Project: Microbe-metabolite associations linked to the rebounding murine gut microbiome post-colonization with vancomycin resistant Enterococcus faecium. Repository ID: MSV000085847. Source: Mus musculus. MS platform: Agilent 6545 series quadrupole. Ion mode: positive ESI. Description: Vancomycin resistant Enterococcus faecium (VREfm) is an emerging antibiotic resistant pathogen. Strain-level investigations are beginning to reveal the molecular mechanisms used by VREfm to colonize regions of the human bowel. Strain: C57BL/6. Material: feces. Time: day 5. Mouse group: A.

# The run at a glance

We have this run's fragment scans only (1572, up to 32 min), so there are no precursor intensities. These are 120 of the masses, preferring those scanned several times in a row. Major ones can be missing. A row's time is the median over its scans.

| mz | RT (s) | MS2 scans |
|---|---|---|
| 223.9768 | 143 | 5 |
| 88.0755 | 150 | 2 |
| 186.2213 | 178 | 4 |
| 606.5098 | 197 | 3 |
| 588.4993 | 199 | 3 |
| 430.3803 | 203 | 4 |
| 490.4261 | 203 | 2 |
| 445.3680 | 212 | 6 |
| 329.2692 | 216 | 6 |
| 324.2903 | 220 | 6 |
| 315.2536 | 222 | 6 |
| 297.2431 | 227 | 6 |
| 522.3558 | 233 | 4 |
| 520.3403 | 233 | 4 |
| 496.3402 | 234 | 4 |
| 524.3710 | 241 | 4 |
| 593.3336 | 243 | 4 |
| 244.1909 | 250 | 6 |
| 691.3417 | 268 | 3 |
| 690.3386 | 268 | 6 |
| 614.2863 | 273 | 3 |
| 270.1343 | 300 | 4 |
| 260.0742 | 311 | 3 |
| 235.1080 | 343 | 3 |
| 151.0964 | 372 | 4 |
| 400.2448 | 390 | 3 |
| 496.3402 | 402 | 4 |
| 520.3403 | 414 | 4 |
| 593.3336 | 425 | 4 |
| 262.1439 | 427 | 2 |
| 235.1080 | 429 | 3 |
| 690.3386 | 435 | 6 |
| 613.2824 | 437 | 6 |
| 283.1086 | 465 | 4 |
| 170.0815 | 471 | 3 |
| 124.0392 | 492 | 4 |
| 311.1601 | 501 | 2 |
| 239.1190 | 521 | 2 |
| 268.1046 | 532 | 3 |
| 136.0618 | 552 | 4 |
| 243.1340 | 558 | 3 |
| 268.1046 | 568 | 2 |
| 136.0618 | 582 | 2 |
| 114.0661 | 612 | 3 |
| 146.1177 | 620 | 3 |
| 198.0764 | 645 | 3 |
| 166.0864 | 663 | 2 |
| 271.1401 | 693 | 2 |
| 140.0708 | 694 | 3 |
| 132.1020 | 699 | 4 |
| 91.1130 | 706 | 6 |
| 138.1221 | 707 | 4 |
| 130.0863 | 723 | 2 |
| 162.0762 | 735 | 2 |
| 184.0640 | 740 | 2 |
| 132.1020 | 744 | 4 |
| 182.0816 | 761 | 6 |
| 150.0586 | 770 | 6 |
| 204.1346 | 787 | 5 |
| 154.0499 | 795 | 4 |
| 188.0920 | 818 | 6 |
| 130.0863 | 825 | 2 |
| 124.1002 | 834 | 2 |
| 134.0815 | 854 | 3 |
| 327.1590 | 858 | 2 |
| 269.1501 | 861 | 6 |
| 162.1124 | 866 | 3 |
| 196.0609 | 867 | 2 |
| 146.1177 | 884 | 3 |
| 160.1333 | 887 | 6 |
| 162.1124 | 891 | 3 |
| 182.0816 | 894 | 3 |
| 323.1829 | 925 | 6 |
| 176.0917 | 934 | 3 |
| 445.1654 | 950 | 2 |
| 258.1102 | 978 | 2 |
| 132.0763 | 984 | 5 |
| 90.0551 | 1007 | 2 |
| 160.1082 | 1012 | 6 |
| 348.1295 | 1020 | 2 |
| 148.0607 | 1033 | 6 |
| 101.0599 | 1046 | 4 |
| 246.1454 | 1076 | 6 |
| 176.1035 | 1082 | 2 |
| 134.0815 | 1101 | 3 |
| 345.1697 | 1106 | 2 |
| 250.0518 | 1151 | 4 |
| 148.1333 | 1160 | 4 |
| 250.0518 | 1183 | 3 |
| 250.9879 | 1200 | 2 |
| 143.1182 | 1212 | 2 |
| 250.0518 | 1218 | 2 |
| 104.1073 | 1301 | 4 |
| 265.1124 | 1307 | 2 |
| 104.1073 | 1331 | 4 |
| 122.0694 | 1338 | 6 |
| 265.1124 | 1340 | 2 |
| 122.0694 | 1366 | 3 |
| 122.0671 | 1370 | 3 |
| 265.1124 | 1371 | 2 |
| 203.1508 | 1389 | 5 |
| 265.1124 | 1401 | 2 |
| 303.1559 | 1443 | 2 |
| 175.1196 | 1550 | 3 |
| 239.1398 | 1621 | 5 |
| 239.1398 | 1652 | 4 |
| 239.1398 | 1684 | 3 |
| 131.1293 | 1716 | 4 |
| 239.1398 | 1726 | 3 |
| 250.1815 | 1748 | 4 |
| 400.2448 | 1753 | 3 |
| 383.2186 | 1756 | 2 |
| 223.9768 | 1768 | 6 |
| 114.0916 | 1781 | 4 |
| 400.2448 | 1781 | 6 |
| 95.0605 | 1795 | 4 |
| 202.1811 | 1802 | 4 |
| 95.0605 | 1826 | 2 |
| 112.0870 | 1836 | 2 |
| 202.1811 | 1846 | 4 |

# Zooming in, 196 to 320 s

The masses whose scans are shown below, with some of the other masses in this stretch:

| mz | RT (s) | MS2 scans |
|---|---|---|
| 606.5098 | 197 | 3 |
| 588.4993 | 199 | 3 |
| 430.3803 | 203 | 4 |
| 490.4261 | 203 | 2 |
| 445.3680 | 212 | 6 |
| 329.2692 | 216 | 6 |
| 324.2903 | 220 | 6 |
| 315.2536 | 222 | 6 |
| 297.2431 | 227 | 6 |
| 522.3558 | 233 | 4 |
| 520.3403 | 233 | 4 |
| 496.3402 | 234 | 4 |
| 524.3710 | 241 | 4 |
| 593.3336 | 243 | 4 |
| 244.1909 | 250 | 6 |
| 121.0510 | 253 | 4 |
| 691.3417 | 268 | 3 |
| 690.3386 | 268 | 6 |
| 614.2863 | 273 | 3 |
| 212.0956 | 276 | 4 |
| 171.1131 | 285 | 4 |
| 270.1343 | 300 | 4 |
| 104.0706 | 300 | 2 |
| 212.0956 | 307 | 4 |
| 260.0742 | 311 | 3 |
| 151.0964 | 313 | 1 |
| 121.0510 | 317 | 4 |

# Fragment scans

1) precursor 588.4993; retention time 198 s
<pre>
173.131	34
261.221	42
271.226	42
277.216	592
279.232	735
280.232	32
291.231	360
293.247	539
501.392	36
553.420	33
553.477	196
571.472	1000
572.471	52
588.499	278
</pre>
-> [M+NH4]+ of C37H62O4; a weak lead is CCC=CCC=CCC=CCCCCCCCC(=O)OC(C=CCC=CCCCCCC)CCCCCCC(=O)O or something close to it.
Possible structures for C37H62O4 [M+NH4]+ (probability):
  26% CCC=CCC=CCC=CCCCCCCCC(=O)OC(C=CCC=CCCCCCC)CCCCCCC(=O)O
  4% CCC=CCC=CCC=CCCCCCCCC(=O)OCCCCCC=CCC=CCCCCCCCC(=O)OC (in silico)
  70% something else
Fragment ions:
  261.221: C18H29O+
  271.226: C16H31O3+
  277.216: C18H29O2+
  279.232: C18H31O2+
  291.231: C19H31O2+
  293.247: C19H33O2+
  571.472: C37H63O4+
  588.499: C37H66NO4+ precursor

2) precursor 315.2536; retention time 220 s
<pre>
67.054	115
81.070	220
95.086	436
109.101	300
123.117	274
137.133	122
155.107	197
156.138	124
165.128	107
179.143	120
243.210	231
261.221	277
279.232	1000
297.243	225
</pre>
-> Composition C18H35O4+; not identified further.
Fragment ions:
  67.054: C5H7+
  81.070: C6H9+
  95.086: C7H11+
  109.101: C8H13+
  123.117: C9H15+
  137.133: C10H17+
  155.107: C9H15O2+
  165.128: C11H17O+
  243.210: C18H27+
  261.221: C18H29O+
  279.232: C18H31O2+

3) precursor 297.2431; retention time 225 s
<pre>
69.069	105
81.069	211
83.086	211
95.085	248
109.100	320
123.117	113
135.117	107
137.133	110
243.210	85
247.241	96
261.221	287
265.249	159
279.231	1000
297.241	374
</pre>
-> Composition C18H33O3+; not identified further.
Fragment ions:
  69.069: C5H9+
  81.069: C6H9+
  95.085: C7H11+
  109.100: C8H13+
  123.117: C9H15+
  135.117: C10H15+
  243.210: C18H27+
  261.221: C18H29O+
  279.231: C18H31O2+
  297.241: C18H33O3+ precursor

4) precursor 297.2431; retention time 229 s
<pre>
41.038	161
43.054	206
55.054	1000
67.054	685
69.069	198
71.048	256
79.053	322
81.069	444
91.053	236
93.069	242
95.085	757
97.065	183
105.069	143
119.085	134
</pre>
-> Tentatively the lipid FA 18:2;O (C18H32O3, [M+H]+).
Fragment ions:
  41.038: C3H5+
  43.054: C3H7+
  55.054: C4H7+
  67.054: C5H7+
  69.069: C5H9+
  71.048: C4H7O+
  79.053: C6H7+
  81.069: C6H9+
  91.053: C7H7+
  93.069: C7H9+
  95.085: C7H11+
  97.065: C6H9O+
  105.069: C8H9+
  119.085: C9H11+

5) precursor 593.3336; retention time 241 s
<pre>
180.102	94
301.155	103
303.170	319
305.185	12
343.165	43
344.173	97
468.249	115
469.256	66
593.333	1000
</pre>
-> [M+H]+ of C33H44N4O6; a weak lead is Urobilinogen, CCC1=C(C)C(Cc2[nH]c(Cc3[nH]c(CC4NC(=O)C(C)=C4CC)c(C)c3CCC(=O)O)c(CCC(=O)O)c2C)NC1=O or something close to it.
Possible structures for C33H44N4O6 [M+H]+ (probability):
  28% Urobilinogen, CCC1=C(C)C(Cc2[nH]c(Cc3[nH]c(CC4NC(=O)C(C)=C4CC)c(C)c3CCC(=O)O)c(CCC(=O)O)c2C)NC1=O
  14% CCC1=C(C)C(Cc2[nH]c(Cc3[nH]c(CC4NC(=O)C(CC)=C4C)c(C)c3CCC(=O)O)c(CCC(=O)O)c2C)NC1=O
  58% something else
Fragment ions:
  180.102: C10H14NO2+
  301.155: C17H21N2O3+
  303.170: C17H23N2O3+
  343.165: C19H23N2O4+
  344.173: C19H24N2O4+•
  468.249: C26H34N3O5+
  593.333: C33H45N4O6+ precursor

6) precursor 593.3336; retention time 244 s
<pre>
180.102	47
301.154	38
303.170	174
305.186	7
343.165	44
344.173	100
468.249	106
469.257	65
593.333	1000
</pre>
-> C33H45N4O6+; most likely C33H44N4O6 as [M+H]+. No structure assigned.
Possible structures for C33H44N4O6 [M+H]+ (probability):
  53% Urobilinogen, CCC1=C(C)C(Cc2[nH]c(Cc3[nH]c(CC4NC(=O)C(C)=C4CC)c(C)c3CCC(=O)O)c(CCC(=O)O)c2C)NC1=O
  5% CCC=C(C)C(Cc1[nH]c(C=C2N=C(CC3NC(=O)C(C)=C3CC)C(C)=C2CCC(=O)O)c(CCC(=O)O)c1C)NC=O
  42% something else
Fragment ions:
  180.102: C10H14NO2+
  301.154: C17H21N2O3+
  303.170: C17H23N2O3+
  343.165: C19H23N2O4+
  344.173: C19H24N2O4+•
  468.249: C26H34N3O5+
  469.257: C28H37O6+
  593.333: C33H45N4O6+ precursor

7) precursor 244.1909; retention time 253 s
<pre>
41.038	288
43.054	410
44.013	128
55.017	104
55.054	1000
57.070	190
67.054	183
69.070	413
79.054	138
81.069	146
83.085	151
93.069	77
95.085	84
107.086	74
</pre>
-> C13H26NO3+; most likely C13H25NO3 as [M+H]+. No structure assigned. Class: Fatty Acyls.
Possible structures for C13H25NO3 [M+H]+ (probability):
  14% 13-amino-13-oxotridecanoic acid, NC(=O)CCCCCCCCCCCC(=O)O (in silico)
  86% something else
Fragment ions:
  41.038: C3H5+
  43.054: C3H7+
  44.013: CH2NO+
  55.017: C3H3O+
  55.054: C4H7+
  57.070: C4H9+
  67.054: C5H7+
  69.070: C5H9+
  79.054: C6H7+
  81.069: C6H9+
  83.085: C6H11+
  93.069: C7H9+
  95.085: C7H11+
  107.086: C8H11+

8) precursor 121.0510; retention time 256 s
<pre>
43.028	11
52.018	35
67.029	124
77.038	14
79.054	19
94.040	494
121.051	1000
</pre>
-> [M+H]+ of C5H4N4, probably Purine, c1ncc2nc[nH]c2n1.
Possible structures for C5H4N4 [M+H]+ (probability):
  86% Purine, c1ncc2nc[nH]c2n1
  14% something else
Fragment ions:
  52.018: C3H2N+
  67.029: C3H3N2+
  94.040: C4H4N3+
  121.051: C5H5N4+ precursor

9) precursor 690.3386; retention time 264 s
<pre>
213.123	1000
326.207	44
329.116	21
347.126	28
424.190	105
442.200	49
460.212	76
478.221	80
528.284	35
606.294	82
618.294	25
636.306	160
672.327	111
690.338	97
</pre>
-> C30H52N5O11S+; most likely C30H51N5O11S as [M+H]+. No structure assigned. This scan alone may not settle the call.
Possible structures for C30H51N5O11S [M+H]+ (probability):
  16% CSCCC(NCC(=O)C(O)C(O)C(O)CO)C(=O)NC(C)C(=O)NC(CC(C)C)C(=O)N1CCCC1C(=O)N1CCCC1C(=O)O (in silico)
  84% something else
Fragment ions:
  213.123: C10H17N2O3+
  326.207: C16H28N3O4+
  424.190: C20H30N3O5S+
  442.200: C20H32N3O6S+
  636.306: C30H46N5O8S+
  672.327: C30H50N5O10S+
  690.338: C30H52N5O11S+ precursor

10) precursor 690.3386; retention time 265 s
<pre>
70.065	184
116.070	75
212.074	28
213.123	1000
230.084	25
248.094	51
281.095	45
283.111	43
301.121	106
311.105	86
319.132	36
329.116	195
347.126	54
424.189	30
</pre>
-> C30H52N5O11S+; most likely C30H51N5O11S as [M+H]+. No structure assigned.
Possible structures for C30H51N5O11S [M+H]+ (probability):
  20% CSCCC(NCC(=O)C(O)C(O)C(O)CO)C(=O)NC(C)C(=O)NC(CC(C)C)C(=O)N1CCCC1C(=O)N1CCCC1C(=O)O (in silico)
  80% something else
Fragment ions:
  70.065: C4H8N+
  116.070: C5H10NO2+
  213.123: C10H17N2O3+
  248.094: C10H18NO4S+

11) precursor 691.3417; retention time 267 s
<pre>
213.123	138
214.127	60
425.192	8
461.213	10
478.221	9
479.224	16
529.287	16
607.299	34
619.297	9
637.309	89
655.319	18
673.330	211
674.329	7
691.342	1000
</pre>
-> Ion formula probably C30H52N5O11S+. What was isolated is the M+1 isotope of that ion.

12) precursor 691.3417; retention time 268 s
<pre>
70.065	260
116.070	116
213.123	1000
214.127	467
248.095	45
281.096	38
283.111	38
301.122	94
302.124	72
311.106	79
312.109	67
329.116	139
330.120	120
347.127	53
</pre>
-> Ion formula probably C30H52N5O11S+. What was isolated is the M+1 isotope of that ion.

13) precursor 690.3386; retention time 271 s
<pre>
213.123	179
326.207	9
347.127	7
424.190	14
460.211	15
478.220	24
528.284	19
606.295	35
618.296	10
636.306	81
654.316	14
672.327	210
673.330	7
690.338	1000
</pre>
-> C30H52N5O11S+; most likely C30H51N5O11S as [M+H]+. No structure assigned. This scan alone may not settle the call.
Possible structures for C30H51N5O11S [M+H]+ (probability):
  16% CSCCC(NCC(=O)C(O)C(O)C(O)CO)C(=O)NC(C)C(=O)NC(CC(C)C)C(=O)N1CCCC1C(=O)N1CCCC1C(=O)O (in silico)
  84% something else
Fragment ions:
  213.123: C10H17N2O3+
  326.207: C16H28N3O4+
  460.211: C20H34N3O7S+
  528.284: C24H42N5O6S+
  606.295: C29H44N5O7S+
  618.296: C30H44N5O7S+
  636.306: C30H46N5O8S+
  654.316: C30H48N5O9S+
  672.327: C30H50N5O10S+
  690.338: C30H52N5O11S+ precursor

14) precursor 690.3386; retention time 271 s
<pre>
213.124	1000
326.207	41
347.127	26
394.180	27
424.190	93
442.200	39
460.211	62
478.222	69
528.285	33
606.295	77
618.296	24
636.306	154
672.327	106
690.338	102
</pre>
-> C30H52N5O11S+; most likely C30H51N5O11S as [M+H]+. No structure assigned. This scan alone may not settle the call.
Possible structures for C30H51N5O11S [M+H]+ (probability):
  16% CSCCC(NCC(=O)C(O)C(O)C(O)CO)C(=O)NC(C)C(=O)NC(CC(C)C)C(=O)N1CCCC1C(=O)N1CCCC1C(=O)O (in silico)
  84% something else
Fragment ions:
  213.124: C10H17N2O3+
  326.207: C16H28N3O4+
  424.190: C20H30N3O5S+
  460.211: C20H34N3O7S+
  606.295: C29H44N5O7S+
  636.306: C30H46N5O8S+
  672.327: C30H50N5O10S+
  690.338: C30H52N5O11S+ precursor

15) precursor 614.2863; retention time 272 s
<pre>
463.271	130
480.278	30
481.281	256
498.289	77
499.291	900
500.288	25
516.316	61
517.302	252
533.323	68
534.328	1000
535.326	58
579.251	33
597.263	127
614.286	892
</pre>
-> Ion formula probably C26H49N2O10S2+. Class: Steroids and steroid derivatives. What was isolated is the M+1 isotope of that ion.

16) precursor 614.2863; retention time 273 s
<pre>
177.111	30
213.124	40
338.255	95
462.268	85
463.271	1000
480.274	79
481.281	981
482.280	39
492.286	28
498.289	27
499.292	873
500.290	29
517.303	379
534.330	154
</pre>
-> [M+NH4]+ of C26H45NO10S2; a weak lead is 3-Sulfocholyltaurine, CC(CCC(=O)NCCS(=O)(=O)O)C1CCC2C3C(O)CC4CC(OS(=O)(=O)O)CCC4(C)C3CC(O)C12C or something close to it. Class: Steroids and steroid derivatives. What was isolated is the M+1 isotope of that ion.

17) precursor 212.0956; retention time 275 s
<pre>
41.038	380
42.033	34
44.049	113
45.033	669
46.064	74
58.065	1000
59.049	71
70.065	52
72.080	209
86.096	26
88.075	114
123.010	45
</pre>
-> [M]+ of C7H18NO4S, probably C[N+](C)(CCO)CCCS(=O)(=O)[O-]. Class: Organic sulfonic acids and derivatives.
Possible structures for C7H17NO4S [M]+ (probability):
  81% C[N+](C)(CCO)CCCS(=O)(=O)[O-]
  19% something else
Fragment ions:
  41.038: C3H5+
  44.049: C2H6N+
  45.033: C2H5O+
  46.064: C2H8N+
  58.065: C3H8N+ dimethyliminium
  59.049: C3H7O+
  70.065: C4H8N+
  72.080: C4H10N+
  88.075: C4H10NO+
  123.010: C3H7O3S+

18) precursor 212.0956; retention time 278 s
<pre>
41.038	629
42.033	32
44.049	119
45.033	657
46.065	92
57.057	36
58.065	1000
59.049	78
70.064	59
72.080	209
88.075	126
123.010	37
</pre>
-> [M]+ of C7H18NO4S, probably C[N+](C)(CCO)CCCS(=O)(=O)[O-]. Class: Organic sulfonic acids and derivatives.
Possible structures for C7H17NO4S [M]+ (probability):
  81% C[N+](C)(CCO)CCCS(=O)(=O)[O-]
  19% something else
Fragment ions:
  41.038: C3H5+
  44.049: C2H6N+
  45.033: C2H5O+
  46.065: C2H8N+
  58.065: C3H8N+ dimethyliminium
  59.049: C3H7O+
  70.064: C4H8N+
  72.080: C4H10N+
  88.075: C4H10NO+

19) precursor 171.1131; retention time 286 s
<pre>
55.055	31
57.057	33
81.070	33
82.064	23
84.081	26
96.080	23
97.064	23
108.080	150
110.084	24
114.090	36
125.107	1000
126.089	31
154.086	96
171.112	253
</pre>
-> C8H15N2O2+; most likely C8H14N2O2 as [M+H]+. No structure assigned. Class: Carboxylic acids and derivatives.
Fragment ions:
  108.080: C7H10N+
  125.107: C7H13N2+
  154.086: C8H12NO2+
  171.112: C8H15N2O2+ precursor

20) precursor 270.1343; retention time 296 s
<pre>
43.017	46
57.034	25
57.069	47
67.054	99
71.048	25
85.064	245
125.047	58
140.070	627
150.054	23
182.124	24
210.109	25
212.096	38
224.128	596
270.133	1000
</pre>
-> C13H20NO5+; most likely C13H19NO5 as [M+H]+. No structure assigned.
Fragment ions:
  43.017: C2H3O+
  57.034: C3H5O+
  57.069: C4H9+
  67.054: C5H7+
  85.064: C5H9O+
  140.070: C7H10NO2+
  224.128: C12H18NO3+
  270.133: C13H20NO5+ precursor

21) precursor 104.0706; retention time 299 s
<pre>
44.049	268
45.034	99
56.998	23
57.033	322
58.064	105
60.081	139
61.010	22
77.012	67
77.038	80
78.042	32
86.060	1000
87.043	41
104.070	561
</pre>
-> [M+H]+ of C4H9NO2; a weak lead is 3-aminoisobutanoic acid, CC(CN)C(=O)O or something close to it.
Possible structures for C4H9NO2 [M+H]+ (probability):
  38% 3-aminoisobutanoic acid, CC(CN)C(=O)O
  62% something else
Fragment ions:
  44.049: C2H6N+
  45.034: C2H5O+
  57.033: C3H5O+
  58.064: C3H8N+
  60.081: C3H10N+
  86.060: C4H8NO+
  87.043: C4H7O2+
  104.070: C4H10NO2+ precursor

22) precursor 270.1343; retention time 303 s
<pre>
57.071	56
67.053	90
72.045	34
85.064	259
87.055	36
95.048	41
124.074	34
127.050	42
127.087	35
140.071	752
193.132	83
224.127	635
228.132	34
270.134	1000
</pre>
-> C13H20NO5+; most likely C13H19NO5 as [M+H]+. No structure assigned.
Fragment ions:
  57.071: C4H9+
  67.053: C5H7+
  72.045: C3H6NO+
  85.064: C5H9O+
  95.048: C6H7O+
  140.071: C7H10NO2+
  224.127: C12H18NO3+
  270.134: C13H20NO5+ precursor

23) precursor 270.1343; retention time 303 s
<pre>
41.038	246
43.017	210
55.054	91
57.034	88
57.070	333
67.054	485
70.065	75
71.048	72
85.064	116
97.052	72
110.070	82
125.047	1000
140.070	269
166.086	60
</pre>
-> C13H20NO5+; most likely C13H19NO5 as [M+H]+. No structure assigned. This scan alone may not settle the call.
Fragment ions:
  41.038: C3H5+
  43.017: C2H3O+
  55.054: C4H7+
  57.034: C3H5O+
  57.070: C4H9+
  67.054: C5H7+
  70.065: C4H8N+
  85.064: C5H9O+
  125.047: C6H7NO2+•
  140.070: C7H10NO2+
  166.086: C9H12NO2+

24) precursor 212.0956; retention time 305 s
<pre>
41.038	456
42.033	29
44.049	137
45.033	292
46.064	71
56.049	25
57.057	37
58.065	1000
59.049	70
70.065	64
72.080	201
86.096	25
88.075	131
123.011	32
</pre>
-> [M]+ of C7H18NO4S, probably C[N+](C)(CCO)CCCS(=O)(=O)[O-].
Possible structures for C7H17NO4S [M]+ (probability):
  81% C[N+](C)(CCO)CCCS(=O)(=O)[O-]
  19% something else
Fragment ions:
  41.038: C3H5+
  44.049: C2H6N+
  45.033: C2H5O+
  46.064: C2H8N+
  58.065: C3H8N+ dimethyliminium
  59.049: C3H7O+
  70.065: C4H8N+
  72.080: C4H10N+
  88.075: C4H10NO+

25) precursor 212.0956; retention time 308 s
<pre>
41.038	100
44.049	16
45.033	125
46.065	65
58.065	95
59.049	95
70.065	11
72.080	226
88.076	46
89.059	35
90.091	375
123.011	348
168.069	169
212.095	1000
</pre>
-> Composition C7H18NO4S+; not identified further. Class: Organic sulfonic acids and derivatives.
Fragment ions:
  41.038: C3H5+
  44.049: C2H6N+
  45.033: C2H5O+
  46.065: C2H8N+
  58.065: C3H8N+
  59.049: C3H7O+
  72.080: C4H10N+
  88.076: C4H10NO+
  89.059: C4H9O2+
  90.091: C4H12NO+
  123.011: C3H7O3S+
  168.069: C5H14NO3S+
  212.095: C7H18NO4S+ precursor

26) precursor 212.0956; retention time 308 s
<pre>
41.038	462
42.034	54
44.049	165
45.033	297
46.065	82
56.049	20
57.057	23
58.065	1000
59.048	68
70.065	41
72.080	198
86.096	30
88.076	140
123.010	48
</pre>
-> [M]+ of C7H18NO4S, probably C[N+](C)(CCO)CCCS(=O)(=O)[O-]. Class: Organic sulfonic acids and derivatives.
Possible structures for C7H17NO4S [M]+ (probability):
  81% C[N+](C)(CCO)CCCS(=O)(=O)[O-]
  19% something else
Fragment ions:
  41.038: C3H5+
  42.034: C2H4N+
  44.049: C2H6N+
  45.033: C2H5O+
  46.065: C2H8N+
  58.065: C3H8N+ dimethyliminium
  59.048: C3H7O+
  70.065: C4H8N+
  72.080: C4H10N+
  88.076: C4H10NO+
  123.010: C3H7O3S+

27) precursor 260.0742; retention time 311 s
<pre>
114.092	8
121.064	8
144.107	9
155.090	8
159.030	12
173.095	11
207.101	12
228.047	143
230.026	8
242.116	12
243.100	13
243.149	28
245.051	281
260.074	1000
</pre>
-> Ion formula probably C14H14NO2S+.
Possible structures for C14H13NO2S [M+H]+ (probability):
  16% 3,7-dimethoxy-10H-phenothiazine, COc1ccc2c(c1)Sc1cc(OC)ccc1N2
  84% something else
Fragment ions:
  228.047: C13H10NOS+
  245.051: C13H11NO2S+•
  260.074: C14H14NO2S+ precursor

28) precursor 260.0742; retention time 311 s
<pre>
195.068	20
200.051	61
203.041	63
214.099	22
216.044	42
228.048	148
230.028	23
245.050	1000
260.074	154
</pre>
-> C14H14NO2S+; most likely C14H13NO2S as [M+H]+. No structure assigned.
Fragment ions:
  228.048: C13H10NOS+
  245.050: C13H11NO2S+•
  260.074: C14H14NO2S+ precursor

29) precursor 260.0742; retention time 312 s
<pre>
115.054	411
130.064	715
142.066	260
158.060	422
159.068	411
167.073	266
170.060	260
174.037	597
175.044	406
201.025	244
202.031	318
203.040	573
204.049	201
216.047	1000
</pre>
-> Probably not a sample metabolite as such: calcium adduct ion, CaC8H18N3O2S+.

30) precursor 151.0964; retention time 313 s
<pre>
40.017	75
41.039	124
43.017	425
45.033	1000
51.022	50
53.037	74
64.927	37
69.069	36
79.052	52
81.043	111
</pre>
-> Composition C6H15O4+; not identified further.
Possible structures for C6H14O4 [M+H]+ (probability):
  13% Triethylene glycol, OCCOCCOCCO
  87% something else
Fragment ions:
  41.039: C3H5+
  43.017: C2H3O+
  45.033: C2H5O+

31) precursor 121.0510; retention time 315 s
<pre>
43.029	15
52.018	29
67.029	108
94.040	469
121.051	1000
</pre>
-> [M+H]+ of C5H4N4, probably Purine, c1ncc2nc[nH]c2n1.
Possible structures for C5H4N4 [M+H]+ (probability):
  86% Purine, c1ncc2nc[nH]c2n1
  14% something else
Fragment ions:
  52.018: C3H2N+
  67.029: C3H3N2+
  94.040: C4H4N3+
  121.051: C5H5N4+ precursor

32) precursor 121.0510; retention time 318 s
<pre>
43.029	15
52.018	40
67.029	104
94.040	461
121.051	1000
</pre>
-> [M+H]+ of C5H4N4, probably Purine, c1ncc2nc[nH]c2n1.
Possible structures for C5H4N4 [M+H]+ (probability):
  86% Purine, c1ncc2nc[nH]c2n1
  14% something else
Fragment ions:
  52.018: C3H2N+
  67.029: C3H3N2+
  94.040: C4H4N3+
  121.051: C5H5N4+ precursor

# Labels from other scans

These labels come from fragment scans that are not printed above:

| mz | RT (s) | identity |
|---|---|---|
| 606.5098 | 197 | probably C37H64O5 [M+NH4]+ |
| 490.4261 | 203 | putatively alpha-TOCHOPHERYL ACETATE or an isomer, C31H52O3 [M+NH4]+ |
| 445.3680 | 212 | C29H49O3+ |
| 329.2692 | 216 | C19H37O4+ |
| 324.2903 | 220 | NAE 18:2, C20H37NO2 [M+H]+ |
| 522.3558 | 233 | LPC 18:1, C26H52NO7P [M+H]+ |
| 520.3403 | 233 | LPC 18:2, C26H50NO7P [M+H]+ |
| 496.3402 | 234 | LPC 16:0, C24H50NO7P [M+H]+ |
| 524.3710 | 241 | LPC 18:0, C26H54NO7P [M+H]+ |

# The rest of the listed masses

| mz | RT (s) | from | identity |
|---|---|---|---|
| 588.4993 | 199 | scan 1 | tentatively CCC=CCC=CCC=CCCCCCCCC(=O)OC(C=CCC=CCCCCCC)CCCCCCC(=O)O or an isomer, C37H62O4 [M+NH4]+ |
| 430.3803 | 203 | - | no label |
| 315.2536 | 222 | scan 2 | C18H35O4+ |
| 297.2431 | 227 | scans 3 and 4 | tentatively FA 18:2;O, C18H32O3 [M+H]+ |
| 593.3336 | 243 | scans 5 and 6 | tentatively Urobilinogen or an isomer, C33H44N4O6 [M+H]+ |
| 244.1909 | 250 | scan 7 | probably C13H25NO3 [M+H]+ |
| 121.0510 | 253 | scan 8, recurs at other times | likely Purine, C5H4N4 [M+H]+ (perhaps background, or a peak's tail) |
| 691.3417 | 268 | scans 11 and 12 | perhaps an isotope peak of C30H52N5O11S+ |
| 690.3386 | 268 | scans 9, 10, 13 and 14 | probably C30H51N5O11S [M+H]+ |
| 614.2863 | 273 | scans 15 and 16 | perhaps an isotope peak of C26H49N2O10S2+ |
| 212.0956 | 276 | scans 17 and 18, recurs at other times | likely C[N+](C)(CCO)CCCS(=O)(=O)[O-], C7H18NO4S [M]+, usually a lab contaminant (perhaps background, or a peak's tail) |
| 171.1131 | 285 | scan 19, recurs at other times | probably C8H14N2O2 [M+H]+ (perhaps background, or a peak's tail) |
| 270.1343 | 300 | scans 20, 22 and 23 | probably C13H19NO5 [M+H]+ |
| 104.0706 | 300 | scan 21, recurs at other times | tentatively 3-aminoisobutanoic acid or an isomer, C4H9NO2 [M+H]+ (perhaps background, or a peak's tail) |
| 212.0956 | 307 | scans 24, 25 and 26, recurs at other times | likely C[N+](C)(CCO)CCCS(=O)(=O)[O-], C7H18NO4S [M]+, usually a lab contaminant (perhaps background, or a peak's tail) |
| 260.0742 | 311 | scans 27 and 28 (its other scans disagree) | probably C14H13NO2S [M+H]+ |
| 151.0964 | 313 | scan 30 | C6H15O4+ |
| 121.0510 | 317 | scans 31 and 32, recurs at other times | likely Purine, C5H4N4 [M+H]+ (perhaps background, or a peak's tail) |